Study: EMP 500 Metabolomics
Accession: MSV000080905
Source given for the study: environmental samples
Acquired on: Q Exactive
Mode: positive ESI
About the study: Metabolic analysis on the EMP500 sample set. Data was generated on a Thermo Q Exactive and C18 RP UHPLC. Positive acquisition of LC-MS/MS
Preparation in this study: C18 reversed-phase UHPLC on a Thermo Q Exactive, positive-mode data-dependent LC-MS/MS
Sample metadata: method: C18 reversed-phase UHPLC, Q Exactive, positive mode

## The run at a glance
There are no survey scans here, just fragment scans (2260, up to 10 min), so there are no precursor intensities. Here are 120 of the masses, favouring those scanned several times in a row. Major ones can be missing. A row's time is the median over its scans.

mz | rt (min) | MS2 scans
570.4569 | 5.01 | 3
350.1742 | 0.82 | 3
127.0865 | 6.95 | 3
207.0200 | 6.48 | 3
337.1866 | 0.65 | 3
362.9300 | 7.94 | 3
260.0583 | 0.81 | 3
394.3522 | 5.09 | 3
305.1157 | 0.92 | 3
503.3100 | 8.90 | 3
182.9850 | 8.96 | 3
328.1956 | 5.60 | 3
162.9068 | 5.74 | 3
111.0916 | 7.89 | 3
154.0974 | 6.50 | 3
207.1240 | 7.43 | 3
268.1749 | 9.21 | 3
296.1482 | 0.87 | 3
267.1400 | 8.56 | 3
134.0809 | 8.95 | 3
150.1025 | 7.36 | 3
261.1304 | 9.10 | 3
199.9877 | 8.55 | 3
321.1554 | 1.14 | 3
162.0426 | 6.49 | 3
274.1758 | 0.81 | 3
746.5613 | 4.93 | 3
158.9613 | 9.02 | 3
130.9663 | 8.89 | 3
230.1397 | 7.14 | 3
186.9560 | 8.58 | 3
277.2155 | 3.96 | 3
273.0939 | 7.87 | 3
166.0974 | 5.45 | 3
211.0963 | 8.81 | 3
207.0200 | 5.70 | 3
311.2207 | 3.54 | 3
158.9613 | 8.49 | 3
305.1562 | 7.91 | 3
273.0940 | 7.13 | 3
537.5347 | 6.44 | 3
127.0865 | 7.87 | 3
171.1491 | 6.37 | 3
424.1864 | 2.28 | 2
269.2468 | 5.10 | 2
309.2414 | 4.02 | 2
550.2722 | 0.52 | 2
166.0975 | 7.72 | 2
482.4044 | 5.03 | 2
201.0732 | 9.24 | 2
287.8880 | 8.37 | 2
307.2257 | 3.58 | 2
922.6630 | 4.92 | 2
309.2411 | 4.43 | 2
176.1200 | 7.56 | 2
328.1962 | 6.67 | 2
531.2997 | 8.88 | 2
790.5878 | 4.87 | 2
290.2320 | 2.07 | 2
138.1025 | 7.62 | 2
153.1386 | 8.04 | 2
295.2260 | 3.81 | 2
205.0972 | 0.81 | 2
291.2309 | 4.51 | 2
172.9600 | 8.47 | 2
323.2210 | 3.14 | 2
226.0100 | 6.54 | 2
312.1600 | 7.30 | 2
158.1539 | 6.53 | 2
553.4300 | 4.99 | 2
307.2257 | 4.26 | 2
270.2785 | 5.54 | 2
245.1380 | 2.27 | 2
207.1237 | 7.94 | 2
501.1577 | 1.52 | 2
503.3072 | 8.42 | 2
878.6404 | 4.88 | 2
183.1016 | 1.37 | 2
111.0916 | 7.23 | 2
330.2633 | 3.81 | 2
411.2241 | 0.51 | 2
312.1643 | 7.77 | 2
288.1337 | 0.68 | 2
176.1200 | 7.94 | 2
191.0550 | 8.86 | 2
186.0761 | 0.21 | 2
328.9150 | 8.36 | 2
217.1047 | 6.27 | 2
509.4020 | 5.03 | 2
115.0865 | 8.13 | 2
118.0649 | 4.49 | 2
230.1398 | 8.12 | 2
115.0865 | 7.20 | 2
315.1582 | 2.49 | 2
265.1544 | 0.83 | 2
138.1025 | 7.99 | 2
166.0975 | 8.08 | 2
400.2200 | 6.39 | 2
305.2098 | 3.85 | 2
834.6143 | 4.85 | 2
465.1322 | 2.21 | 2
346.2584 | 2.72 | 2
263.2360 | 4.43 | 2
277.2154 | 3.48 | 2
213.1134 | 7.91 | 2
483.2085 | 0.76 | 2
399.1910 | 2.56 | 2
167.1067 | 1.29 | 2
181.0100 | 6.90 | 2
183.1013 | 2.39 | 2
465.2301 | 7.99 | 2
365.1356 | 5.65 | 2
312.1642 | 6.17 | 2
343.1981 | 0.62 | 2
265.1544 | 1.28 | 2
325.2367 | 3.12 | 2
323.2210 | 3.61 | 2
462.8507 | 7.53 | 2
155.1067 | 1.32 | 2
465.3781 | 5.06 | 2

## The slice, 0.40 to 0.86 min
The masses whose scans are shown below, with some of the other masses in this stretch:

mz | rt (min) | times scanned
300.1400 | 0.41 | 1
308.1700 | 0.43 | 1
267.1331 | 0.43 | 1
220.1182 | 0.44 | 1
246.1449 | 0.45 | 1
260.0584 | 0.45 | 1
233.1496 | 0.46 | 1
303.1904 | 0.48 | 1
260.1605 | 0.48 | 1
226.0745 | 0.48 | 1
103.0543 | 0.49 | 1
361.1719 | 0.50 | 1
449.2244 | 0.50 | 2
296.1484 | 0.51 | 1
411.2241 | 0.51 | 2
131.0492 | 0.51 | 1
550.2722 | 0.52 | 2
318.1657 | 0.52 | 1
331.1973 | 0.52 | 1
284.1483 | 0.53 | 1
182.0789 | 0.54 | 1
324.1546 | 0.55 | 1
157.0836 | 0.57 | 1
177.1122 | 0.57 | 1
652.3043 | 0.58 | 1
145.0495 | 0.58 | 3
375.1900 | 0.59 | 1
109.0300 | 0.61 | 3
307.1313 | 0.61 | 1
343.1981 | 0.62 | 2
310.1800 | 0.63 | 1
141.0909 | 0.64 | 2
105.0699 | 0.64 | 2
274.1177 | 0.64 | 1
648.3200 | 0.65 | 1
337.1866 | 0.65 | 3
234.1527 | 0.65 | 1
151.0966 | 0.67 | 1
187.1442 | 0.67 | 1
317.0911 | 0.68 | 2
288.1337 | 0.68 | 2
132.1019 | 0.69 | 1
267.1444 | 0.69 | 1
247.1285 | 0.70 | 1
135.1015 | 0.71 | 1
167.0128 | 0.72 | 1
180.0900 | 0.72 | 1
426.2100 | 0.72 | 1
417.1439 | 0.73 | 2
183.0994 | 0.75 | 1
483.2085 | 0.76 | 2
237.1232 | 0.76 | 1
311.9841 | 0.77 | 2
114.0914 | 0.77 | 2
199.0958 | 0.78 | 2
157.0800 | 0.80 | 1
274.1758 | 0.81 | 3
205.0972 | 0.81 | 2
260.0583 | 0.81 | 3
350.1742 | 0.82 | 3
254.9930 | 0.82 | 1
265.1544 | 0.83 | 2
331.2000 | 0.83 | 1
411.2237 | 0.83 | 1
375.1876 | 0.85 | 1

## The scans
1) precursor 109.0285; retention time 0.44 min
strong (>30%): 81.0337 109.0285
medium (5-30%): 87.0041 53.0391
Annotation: Ion formula C6H5O2+; adduct and structure open.
Candidates, with the chance of each: 1,4-benzoquinone, O=C1C=CC(=O)C=C1 as [M+H]+, p=27% | 5-Hydroxymethyl-2-furancarboxaldehyde, O=Cc1ccc(CO)o1 as [M+H-H2O]+, p=10% | 1,2-Benzoquinone, O=C1C=CC=CC1=O as [M+H]+, p=6% | other, p=57%
Peak assignments: 109.0285 C6H5O2+ precursor | 81.0337 C5H5O+ (CO lost) | 53.0391 C4H5+ (C2O2 lost)

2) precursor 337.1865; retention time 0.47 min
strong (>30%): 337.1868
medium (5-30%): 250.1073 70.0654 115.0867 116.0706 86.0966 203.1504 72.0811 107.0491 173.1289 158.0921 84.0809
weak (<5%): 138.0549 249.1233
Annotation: Likely formula C16H24N4O4 ([M+H]+, ion C16H25N4O4+).
Peak assignments: 337.1868 C16H25N4O4+ precursor | 250.1073 C13H16NO4+ (C3H9N3 lost) | 249.1233 C13H17N2O3+ (C3H8N2O lost) | 203.1504 C8H19N4O2+ | 173.1289 C8H17N2O2+ | 158.0921 C6H12N3O2+ | 138.0549 C7H8NO2+ | 116.0706 C5H10NO2+ | 115.0867 C5H11N2O+ | 107.0491 C7H7O+ | 86.0966 C5H12N+ | 84.0809 C5H10N+ | 72.0811 C4H10N+ | 70.0654 C4H8N+

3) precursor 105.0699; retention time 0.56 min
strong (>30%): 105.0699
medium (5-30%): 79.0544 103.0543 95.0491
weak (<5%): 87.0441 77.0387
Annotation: Ion formula C8H9+; adduct and structure open.

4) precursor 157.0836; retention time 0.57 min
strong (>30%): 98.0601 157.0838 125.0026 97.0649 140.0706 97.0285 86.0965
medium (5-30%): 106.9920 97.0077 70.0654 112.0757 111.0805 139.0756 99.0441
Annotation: Unassigned.

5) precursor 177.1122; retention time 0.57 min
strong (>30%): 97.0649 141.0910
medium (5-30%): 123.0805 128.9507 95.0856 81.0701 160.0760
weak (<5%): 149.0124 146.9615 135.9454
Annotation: Likely formula C8H16O4 ([M+H]+, ion C8H17O4+).
Candidates for C8H16O4 [M+H]+, with the chance of each: CC(O)C1(O)CCC(O)OC1C (in silico), p=18% | 2,3-Dihydropyrenophorolic acid, CC(O)CCC(O)CCC(=O)O, p=4% | other, p=78%
Peak assignments: 141.0910 C8H13O2+ (2 H2O lost) | 123.0805 C8H11O+ (3 H2O lost) | 97.0649 C6H9O+ | 95.0856 C7H11+ | 81.0701 C6H9+

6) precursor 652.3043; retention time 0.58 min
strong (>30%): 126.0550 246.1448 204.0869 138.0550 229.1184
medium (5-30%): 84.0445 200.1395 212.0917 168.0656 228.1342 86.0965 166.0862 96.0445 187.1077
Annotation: Fragments with one fitting formula: 86.0965 C5H12N+, 84.0445 C4H6NO+. Commonly read as 86.0965 (leucine or isoleucine immonium), 84.0445 (glutamate or glutamine fragment), though other structures fit.

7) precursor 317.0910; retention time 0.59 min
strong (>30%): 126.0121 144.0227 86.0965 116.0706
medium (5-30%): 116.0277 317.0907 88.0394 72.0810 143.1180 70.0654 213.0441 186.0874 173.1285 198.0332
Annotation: Likely formula C11H16N4O5S ([M+H]+, ion C11H17N4O5S+).
Peak assignments: 317.0907 C11H17N4O5S+ precursor | 213.0441 C7H9N4O2S+ | 198.0332 C7H8N3O2S+ | 186.0874 C7H12N3O3+ | 173.1285 C8H17N2O2+ | 144.0227 C4H6N3OS+ | 143.1180 C7H15N2O+ | 126.0121 C4H4N3S+ | 116.0706 C5H10NO2+ | 116.0277 C3H6N3S+ | 88.0394 C3H6NO2+ | 86.0965 C5H12N+ | 72.0810 C4H10N+ | 70.0654 C4H8N+

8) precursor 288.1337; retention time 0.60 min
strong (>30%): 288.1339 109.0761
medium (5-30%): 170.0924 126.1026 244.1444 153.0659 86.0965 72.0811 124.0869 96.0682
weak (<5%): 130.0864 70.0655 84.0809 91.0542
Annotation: Ion formula C15H18N3O3+; adduct and structure open.
Peak assignments: 288.1339 C15H18N3O3+ precursor | 244.1444 C14H18N3O+ (CO2 lost) | 170.0924 C7H12N3O2+ | 153.0659 C7H9N2O2+ | 130.0864 C6H12NO2+ | 126.1026 C6H12N3+ | 124.0869 C6H10N3+ | 109.0761 C6H9N2+ | 91.0542 C7H7+ | 86.0965 C5H12N+ | 84.0809 C5H10N+ | 72.0811 C4H10N+ | 70.0655 C4H8N+

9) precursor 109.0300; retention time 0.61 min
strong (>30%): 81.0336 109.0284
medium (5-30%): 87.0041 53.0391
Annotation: Likely formula C6H4O2 ([M+H]+, ion C6H5O2+).
Candidates for C6H4O2 [M+H]+, with the chance of each: 1,4-benzoquinone, O=C1C=CC(=O)C=C1, p=30% | 1,2-Benzoquinone, O=C1C=CC=CC1=O, p=7% | 7-oxabicyclo[2.2.1]hepta-3,5-dien-2-one, O=C1C=C2C=CC1O2, p=4% | other, p=59%
Peak assignments: 109.0284 C6H5O2+ precursor | 81.0336 C5H5O+ (CO lost) | 53.0391 C4H5+ (C2O2 lost)

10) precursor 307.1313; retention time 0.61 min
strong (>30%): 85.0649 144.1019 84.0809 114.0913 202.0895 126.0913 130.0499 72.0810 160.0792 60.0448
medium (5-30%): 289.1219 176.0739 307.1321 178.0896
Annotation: Likely formula C12H22N2O5S ([M+H]+, ion C12H23N2O5S+). Class: Carboxylic acids and derivatives.
Peak assignments: 307.1321 C12H23N2O5S+ precursor | 289.1219 C12H21N2O4S+ (H2O lost) | 202.0895 C9H16NO2S+ | 178.0896 C7H16NO2S+ | 176.0739 C7H14NO2S+ | 160.0792 C7H14NOS+ | 144.1019 C7H14NO2+ | 130.0499 C5H8NO3+ | 126.0913 C7H12NO+ | 114.0913 C6H12NO+ | 85.0649 C5H9O+ | 84.0809 C5H10N+ | 72.0810 C4H10N+ | 60.0448 C2H6NO+

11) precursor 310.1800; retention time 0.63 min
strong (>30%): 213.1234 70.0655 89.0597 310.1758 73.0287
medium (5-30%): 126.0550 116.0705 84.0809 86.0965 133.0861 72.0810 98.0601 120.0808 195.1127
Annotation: Best ion formula, uncertain: C20H24NO2+. This spectrum alone may not be enough to confirm it.
Peak assignments: 126.0550 C6H8NO2+ | 120.0808 C8H10N+ | 116.0705 C5H10NO2+ | 98.0601 C5H8NO+ | 86.0965 C5H12N+ | 84.0809 C5H10N+ | 73.0287 C3H5O2+ | 72.0810 C4H10N+ | 70.0655 C4H8N+

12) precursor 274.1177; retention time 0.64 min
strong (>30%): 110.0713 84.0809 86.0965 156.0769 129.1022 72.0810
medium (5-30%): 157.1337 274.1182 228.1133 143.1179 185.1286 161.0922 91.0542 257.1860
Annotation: [M+H]+ of C14H15N3O3; a weak lead is O=C(Cc1ccccc1)NC(Cc1cnc[nH]1)C(=O)O or something close to it. Class: Carboxylic acids and derivatives.
Candidates for C14H15N3O3 [M+H]+, with the chance of each: O=C(Cc1ccccc1)NC(Cc1cnc[nH]1)C(=O)O, p=21% | other, p=79%
Peak assignments: 274.1182 C14H16N3O3+ precursor | 228.1133 C13H14N3O+ (CH2O2 lost) | 156.0769 C6H10N3O2+ | 110.0713 C5H8N3+ | 91.0542 C7H7+ | 84.0809 C5H10N+ | 72.0810 C4H10N+

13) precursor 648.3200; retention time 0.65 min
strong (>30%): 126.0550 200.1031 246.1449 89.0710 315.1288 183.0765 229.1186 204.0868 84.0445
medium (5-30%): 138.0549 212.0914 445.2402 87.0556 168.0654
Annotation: Precursor loses C8H13NO5 to 445.2402. Fragments with one fitting formula: 89.0710 C3H9N2O+, 87.0556 C3H7N2O+, 84.0445 C4H6NO+. Commonly read as 84.0445 (glutamate or glutamine fragment), though other structures fit.

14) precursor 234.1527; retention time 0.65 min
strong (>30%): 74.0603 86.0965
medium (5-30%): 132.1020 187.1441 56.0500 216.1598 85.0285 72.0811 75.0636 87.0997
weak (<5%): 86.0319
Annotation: Likely formula C10H20N2O4 ([M+H]+, ion C10H21N2O4+). Class: Carboxylic acids and derivatives. The selected precursor is its M+1 isotope peak.

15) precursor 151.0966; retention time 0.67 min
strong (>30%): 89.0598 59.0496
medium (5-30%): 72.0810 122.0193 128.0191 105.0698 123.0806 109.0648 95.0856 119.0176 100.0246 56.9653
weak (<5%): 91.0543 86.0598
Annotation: Likely formula C6H14O4 ([M+H]+, ion C6H15O4+).
Candidates for C6H14O4 [M+H]+, with the chance of each: Triethylene glycol, OCCOCCOCCO, p=13% | other, p=87%
Peak assignments: 89.0598 C4H9O2+ (C2H6O2 lost) | 59.0496 C3H7O+ (C3H8O3 lost)

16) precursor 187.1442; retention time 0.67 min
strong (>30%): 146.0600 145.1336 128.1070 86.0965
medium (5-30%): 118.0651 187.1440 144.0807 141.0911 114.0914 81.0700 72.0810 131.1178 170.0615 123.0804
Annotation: Likely formula C9H18N2O2 ([M+H]+, ion C9H19N2O2+). Class: Carboxylic acids and derivatives.
Candidates for C9H18N2O2 [M+H]+, with the chance of each: N-(5-acetamidopentyl)acetamide, CC(=O)NCCCCCNC(C)=O, p=14% | N-(4-acetamidobutyl)propanamide, CCC(=O)NCCCCNC(C)=O (in silico), p=5% | other, p=81%
Peak assignments: 187.1440 C9H19N2O2+ precursor | 145.1336 C7H17N2O+ (C2H2O lost) | 141.0911 C8H13O2+ (CH6N2 lost) | 131.1178 C6H15N2O+ (C3H4O lost) | 128.1070 C7H14NO+ (C2H5NO lost) | 123.0804 C8H11O+ | 114.0914 C6H12NO+ (C3H7NO lost) | 86.0965 C5H12N+ | 81.0700 C6H9+ | 72.0810 C4H10N+

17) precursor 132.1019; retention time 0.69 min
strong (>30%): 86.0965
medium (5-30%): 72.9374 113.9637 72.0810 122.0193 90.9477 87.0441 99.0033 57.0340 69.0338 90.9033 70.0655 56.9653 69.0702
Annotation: Likely formula C6H13NO2 ([M+H]+, ion C6H14NO2+). Class: Carboxylic acids and derivatives.
Candidates for C6H13NO2 [M+H]+, with the chance of each: Leucine, CC(C)CC(N)C(=O)O, p=17% | Isoleucine, CCC(C)C(N)C(=O)O, p=12% | Norleucine, CCCCC(N)C(=O)O, p=5% | other, p=66%
Peak assignments: 87.0441 C4H7O2+ (C2H7N lost) | 86.0965 C5H12N+ (CH2O2 lost) | 72.0810 C4H10N+ (C2H4O2 lost) | 70.0655 C4H8N+ (C2H6O2 lost) | 69.0702 C5H9+ (CH5NO2 lost) | 69.0338 C4H5O+ | 57.0340 C3H5O+ (C3H9NO lost)

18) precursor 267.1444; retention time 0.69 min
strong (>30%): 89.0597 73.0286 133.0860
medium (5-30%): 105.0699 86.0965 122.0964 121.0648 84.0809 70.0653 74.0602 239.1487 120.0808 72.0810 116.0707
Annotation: Candidate ion formulas, none certain: C12H19N4O3+ 0.45. Precursor loses CO to 239.1487. Fragments with one fitting formula: 122.0964 C8H12N+, 120.0808 C8H10N+, 116.0707 C5H10NO2+, 89.0597 C4H9O2+, 86.0965 C5H12N+, 84.0809 C5H10N+, 74.0602 C3H8NO+, 73.0286 C3H5O2+, 72.0810 C4H10N+, 70.0653 C4H8N+. Commonly read as 89.0597 (polyethylene glycol unit), 86.0965 (leucine or isoleucine immonium), 84.0809 (lysine or pipecolate immonium), though other structures fit.

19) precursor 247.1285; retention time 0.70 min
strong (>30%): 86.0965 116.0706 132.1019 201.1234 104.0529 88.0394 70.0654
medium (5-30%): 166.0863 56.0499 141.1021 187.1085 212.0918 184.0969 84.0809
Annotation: [M+H]+ of C10H18N2O5; a weak lead is Asp-Ile, CCC(C)C(NC(=O)C(N)CC(=O)O)C(=O)O or something close to it.
Peak assignments: 212.0918 C10H14NO4+ (H2O + NH3 lost) | 201.1234 C9H17N2O3+ (CH2O2 lost) | 187.1085 C8H15N2O3+ (C2H4O2 lost) | 184.0969 C9H14NO3+ (CH5NO2 lost) | 166.0863 C9H12NO2+ | 141.1021 C7H13N2O+ | 132.1019 C6H14NO2+ | 116.0706 C5H10NO2+ | 88.0394 C3H6NO2+ | 86.0965 C5H12N+ | 84.0809 C5H10N+ | 70.0654 C4H8N+ | 56.0499 C3H6N+

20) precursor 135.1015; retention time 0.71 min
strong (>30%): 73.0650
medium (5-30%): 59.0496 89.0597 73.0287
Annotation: Likely 2-(2-Ethoxyethoxy)ethanol, CCOCCOCCO (C6H14O3, [M+H]+).
Candidates for C6H14O3 [M+H]+, with the chance of each: 2-(2-Ethoxyethoxy)ethanol, CCOCCOCCO, p=79% | other, p=21%
Peak assignments: 89.0597 C4H9O2+ (C2H6O lost) | 73.0650 C4H9O+ (piece *CCOCC) | 73.0287 C3H5O2+ | 59.0496 C3H7O+ (C3H8O2 lost)

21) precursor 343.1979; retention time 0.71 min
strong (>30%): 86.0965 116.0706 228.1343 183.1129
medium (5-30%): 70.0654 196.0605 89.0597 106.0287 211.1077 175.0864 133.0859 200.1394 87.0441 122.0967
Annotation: [M+H]+ of C15H26N4O5; a weak lead is Leu-Asn-Pro, CC(C)CC(N)C(=O)NC(CC(N)=O)C(=O)N1CCCC1C(=O)O or something close to it.
Peak assignments: 228.1343 C10H18N3O3+ | 211.1077 C10H15N2O3+ | 200.1394 C9H18N3O2+ | 196.0605 C9H10NO4+ | 183.1129 C9H15N2O2+ | 175.0864 C10H11N2O+ | 133.0859 C6H13O3+ | 122.0967 C8H12N+ | 116.0706 C5H10NO2+ | 106.0287 C6H4NO+ | 89.0597 C4H9O2+ | 87.0441 C4H7O2+ | 86.0965 C5H12N+ | 70.0654 C4H8N+

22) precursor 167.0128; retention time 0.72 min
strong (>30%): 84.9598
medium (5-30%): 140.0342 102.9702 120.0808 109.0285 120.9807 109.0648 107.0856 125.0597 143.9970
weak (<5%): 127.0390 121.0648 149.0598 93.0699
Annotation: Probably not a sample metabolite as such: calcium adduct ion, CaC5H7N2O2+.

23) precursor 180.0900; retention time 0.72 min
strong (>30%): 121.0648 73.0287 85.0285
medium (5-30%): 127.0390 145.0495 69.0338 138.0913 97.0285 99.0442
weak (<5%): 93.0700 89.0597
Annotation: No annotation.

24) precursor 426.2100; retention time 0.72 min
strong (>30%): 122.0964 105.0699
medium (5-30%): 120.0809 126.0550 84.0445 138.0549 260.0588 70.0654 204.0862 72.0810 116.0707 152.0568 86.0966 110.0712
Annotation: Candidate ion formulas, none certain: C21H32NO8+ 0.17. Fragments with one fitting formula: 122.0964 C8H12N+, 120.0809 C8H10N+, 116.0707 C5H10NO2+, 105.0699 C8H9+, 86.0966 C5H12N+, 84.0445 C4H6NO+, 72.0810 C4H10N+, 70.0654 C4H8N+. Commonly read as 120.0809 (phenylalanine immonium), though other structures fit.

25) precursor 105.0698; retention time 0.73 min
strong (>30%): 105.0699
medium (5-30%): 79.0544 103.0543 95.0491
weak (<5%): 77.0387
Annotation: Ion formula C8H9+; adduct and structure open.

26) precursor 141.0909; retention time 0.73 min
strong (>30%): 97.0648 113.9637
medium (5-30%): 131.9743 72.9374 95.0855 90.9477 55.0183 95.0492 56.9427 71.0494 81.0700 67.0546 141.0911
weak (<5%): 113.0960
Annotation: Ion formula C8H13O2+; adduct and structure open.
Candidates for C8H12O2 [M+H]+, with the chance of each: ethenyl hex-2-enoate, C=COC(=O)C=CCCC, p=23% | 6-ethenoxyhex-1-en-3-one, C=COCCCC(=O)C=C, p=7% | CCCC=CC(=O)CC=O (in silico), p=5% | 5-oxooct-6-enal, CC=CC(=O)CCCC=O, p=4% | ethenyl 4-methylpent-2-enoate, C=COC(=O)C=CC(C)C, p=4% | other, p=57%
Peak assignments: 141.0911 C8H13O2+ precursor | 113.0960 C7H13O+ (CO lost) | 97.0648 C6H9O+ (C2H4O lost) | 95.0855 C7H11+ (CH2O2 lost) | 95.0492 C6H7O+ (C2H6O lost) | 81.0700 C6H9+ (C2H4O2 lost) | 71.0494 C4H7O+ (C4H6O lost) | 67.0546 C5H7+ (C3H6O2 lost) | 55.0183 C3H3O+ (C5H10O lost)

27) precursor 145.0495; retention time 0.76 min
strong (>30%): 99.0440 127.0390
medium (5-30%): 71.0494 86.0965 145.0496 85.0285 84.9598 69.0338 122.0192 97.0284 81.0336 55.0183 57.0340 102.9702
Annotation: Precursor loses H2O to 127.0390, CH2O2 to 99.0440, C2H4O2 to 85.0285, C2H2O3 to 71.0494. Fragments with one fitting formula: 85.0285 C4H5O2+, 81.0336 C5H5O+, 71.0494 C4H7O+, 69.0338 C4H5O+, 57.0340 C3H5O+, 55.0183 C3H3O+.

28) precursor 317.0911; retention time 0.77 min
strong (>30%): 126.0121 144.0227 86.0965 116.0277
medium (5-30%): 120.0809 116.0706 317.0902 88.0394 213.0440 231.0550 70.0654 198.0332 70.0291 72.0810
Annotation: Likely formula C11H16N4O5S ([M+H]+, ion C11H17N4O5S+).
Peak assignments: 317.0902 C11H17N4O5S+ precursor | 231.0550 C7H11N4O3S+ (C4H6O2 lost) | 213.0440 C7H9N4O2S+ | 198.0332 C7H8N3O2S+ | 144.0227 C4H6N3OS+ | 126.0121 C4H4N3S+ | 120.0809 C8H10N+ | 116.0706 C5H10NO2+ | 116.0277 C3H6N3S+ | 88.0394 C3H6NO2+ | 86.0965 C5H12N+ | 72.0810 C4H10N+ | 70.0654 C4H8N+ | 70.0291 C3H4NO+

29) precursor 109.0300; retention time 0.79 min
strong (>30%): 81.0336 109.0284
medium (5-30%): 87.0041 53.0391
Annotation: Likely formula C6H4O2 ([M+H]+, ion C6H5O2+).
Candidates for C6H4O2 [M+H]+, with the chance of each: 1,4-benzoquinone, O=C1C=CC(=O)C=C1, p=30% | 1,2-Benzoquinone, O=C1C=CC=CC1=O, p=7% | 7-oxabicyclo[2.2.1]hepta-3,5-dien-2-one, O=C1C=C2C=CC1O2, p=4% | other, p=59%
Peak assignments: 109.0284 C6H5O2+ precursor | 81.0336 C5H5O+ (CO lost) | 53.0391 C4H5+ (C2O2 lost)

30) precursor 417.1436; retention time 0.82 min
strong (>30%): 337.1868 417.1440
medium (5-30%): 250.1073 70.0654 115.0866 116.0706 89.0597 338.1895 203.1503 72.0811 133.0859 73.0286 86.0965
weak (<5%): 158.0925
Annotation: Candidate ion formulas, none certain: C16H25N4O7S+ 0.11. Precursor loses SO3 to 337.1868. Fragments with one fitting formula: 116.0706 C5H10NO2+, 115.0866 C5H11N2O+, 89.0597 C4H9O2+, 86.0965 C5H12N+, 73.0286 C3H5O2+, 72.0811 C4H10N+, 70.0654 C4H8N+.

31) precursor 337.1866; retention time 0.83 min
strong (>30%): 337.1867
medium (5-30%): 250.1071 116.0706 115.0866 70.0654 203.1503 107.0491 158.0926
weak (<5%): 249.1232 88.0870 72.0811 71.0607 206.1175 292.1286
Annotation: Ion formula C16H25N4O4+; adduct and structure open.
Peak assignments: 337.1867 C16H25N4O4+ precursor | 292.1286 C14H18N3O4+ (C2H7N lost) | 250.1071 C13H16NO4+ (C3H9N3 lost) | 249.1232 C13H17N2O3+ (C3H8N2O lost) | 206.1175 C12H16NO2+ | 203.1503 C8H19N4O2+ | 158.0926 C6H12N3O2+ | 116.0706 C5H10NO2+ | 115.0866 C5H11N2O+ | 107.0491 C7H7O+ | 88.0870 C3H10N3+ | 72.0811 C4H10N+ | 71.0607 C3H7N2+ | 70.0654 C4H8N+

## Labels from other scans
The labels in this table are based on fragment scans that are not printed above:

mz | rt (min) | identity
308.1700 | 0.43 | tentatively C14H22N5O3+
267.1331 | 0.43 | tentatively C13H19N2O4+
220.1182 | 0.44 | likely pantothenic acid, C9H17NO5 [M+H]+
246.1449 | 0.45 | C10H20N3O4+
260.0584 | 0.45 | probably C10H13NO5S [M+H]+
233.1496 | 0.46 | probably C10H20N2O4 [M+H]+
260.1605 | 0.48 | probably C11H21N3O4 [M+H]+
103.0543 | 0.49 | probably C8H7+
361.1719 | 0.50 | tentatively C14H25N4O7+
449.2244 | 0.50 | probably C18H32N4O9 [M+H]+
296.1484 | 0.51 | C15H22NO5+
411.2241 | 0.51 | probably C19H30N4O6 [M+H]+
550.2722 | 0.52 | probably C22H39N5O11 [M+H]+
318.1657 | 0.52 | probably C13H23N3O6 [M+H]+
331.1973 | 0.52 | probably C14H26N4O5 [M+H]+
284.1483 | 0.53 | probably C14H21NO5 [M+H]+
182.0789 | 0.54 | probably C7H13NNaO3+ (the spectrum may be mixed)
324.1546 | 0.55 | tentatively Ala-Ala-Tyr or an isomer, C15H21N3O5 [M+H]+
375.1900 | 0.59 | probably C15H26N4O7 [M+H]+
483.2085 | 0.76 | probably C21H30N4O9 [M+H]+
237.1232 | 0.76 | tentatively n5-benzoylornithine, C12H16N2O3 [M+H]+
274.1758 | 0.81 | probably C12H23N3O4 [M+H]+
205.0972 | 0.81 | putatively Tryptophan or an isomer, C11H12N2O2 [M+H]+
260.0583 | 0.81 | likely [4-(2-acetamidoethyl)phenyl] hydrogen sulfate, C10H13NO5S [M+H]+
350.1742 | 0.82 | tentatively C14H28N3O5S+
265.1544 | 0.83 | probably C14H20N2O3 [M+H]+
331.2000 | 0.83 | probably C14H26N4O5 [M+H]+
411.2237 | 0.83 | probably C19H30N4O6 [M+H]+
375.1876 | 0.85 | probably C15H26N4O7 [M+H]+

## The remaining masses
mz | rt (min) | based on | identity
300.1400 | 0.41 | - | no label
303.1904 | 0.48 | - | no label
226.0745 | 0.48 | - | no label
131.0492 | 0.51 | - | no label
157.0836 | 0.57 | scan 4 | no label
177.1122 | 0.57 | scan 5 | probably C8H16O4 [M+H]+
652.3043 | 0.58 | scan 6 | no label
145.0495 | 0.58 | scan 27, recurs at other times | no label (perhaps background, or a peak's tail)
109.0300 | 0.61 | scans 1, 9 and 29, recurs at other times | probably C6H4O2 [M+H]+ (perhaps background, or a peak's tail)
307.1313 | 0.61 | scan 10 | probably C12H22N2O5S [M+H]+
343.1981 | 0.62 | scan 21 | tentatively Leu-Asn-Pro or an isomer, C15H26N4O5 [M+H]+
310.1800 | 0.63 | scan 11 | tentatively C20H24NO2+
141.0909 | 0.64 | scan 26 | C8H13O2+
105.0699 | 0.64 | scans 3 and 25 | probably C8H9+
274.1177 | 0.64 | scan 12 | tentatively O=C(Cc1ccccc1)NC(Cc1cnc[nH]1)C(=O)O or an isomer, C14H15N3O3 [M+H]+
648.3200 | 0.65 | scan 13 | no label
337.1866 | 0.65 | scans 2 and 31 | probably C16H24N4O4 [M+H]+
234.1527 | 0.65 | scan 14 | perhaps an isotope peak of C10H21N2O4+
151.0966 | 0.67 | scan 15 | probably C6H14O4 [M+H]+
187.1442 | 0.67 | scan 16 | probably C9H18N2O2 [M+H]+
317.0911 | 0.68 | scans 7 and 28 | probably C11H16N4O5S [M+H]+
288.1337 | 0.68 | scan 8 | C15H18N3O3+
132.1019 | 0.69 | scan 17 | probably C6H13NO2 [M+H]+
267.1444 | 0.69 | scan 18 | no label
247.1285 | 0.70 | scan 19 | tentatively Asp-Ile or an isomer, C10H18N2O5 [M+H]+
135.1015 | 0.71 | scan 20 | likely 2-(2-Ethoxyethoxy)ethanol, C6H14O3 [M+H]+, usually a lab contaminant
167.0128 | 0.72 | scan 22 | probably a calcium adduct ion
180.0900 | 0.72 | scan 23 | no label
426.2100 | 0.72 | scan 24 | no label
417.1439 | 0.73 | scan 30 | no label
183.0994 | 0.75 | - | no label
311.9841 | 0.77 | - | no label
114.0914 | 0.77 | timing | probably [M+H-H2O]+ of the molecule that gives 132.1019 (C6H13NO2)
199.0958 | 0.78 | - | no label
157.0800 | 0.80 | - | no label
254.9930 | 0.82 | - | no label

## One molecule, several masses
- At 0.69 min, 2 masses probably come from one molecule, C6H13NO2: 132.1019 [M+H]+ and 114.0914 [M+H-H2O]+.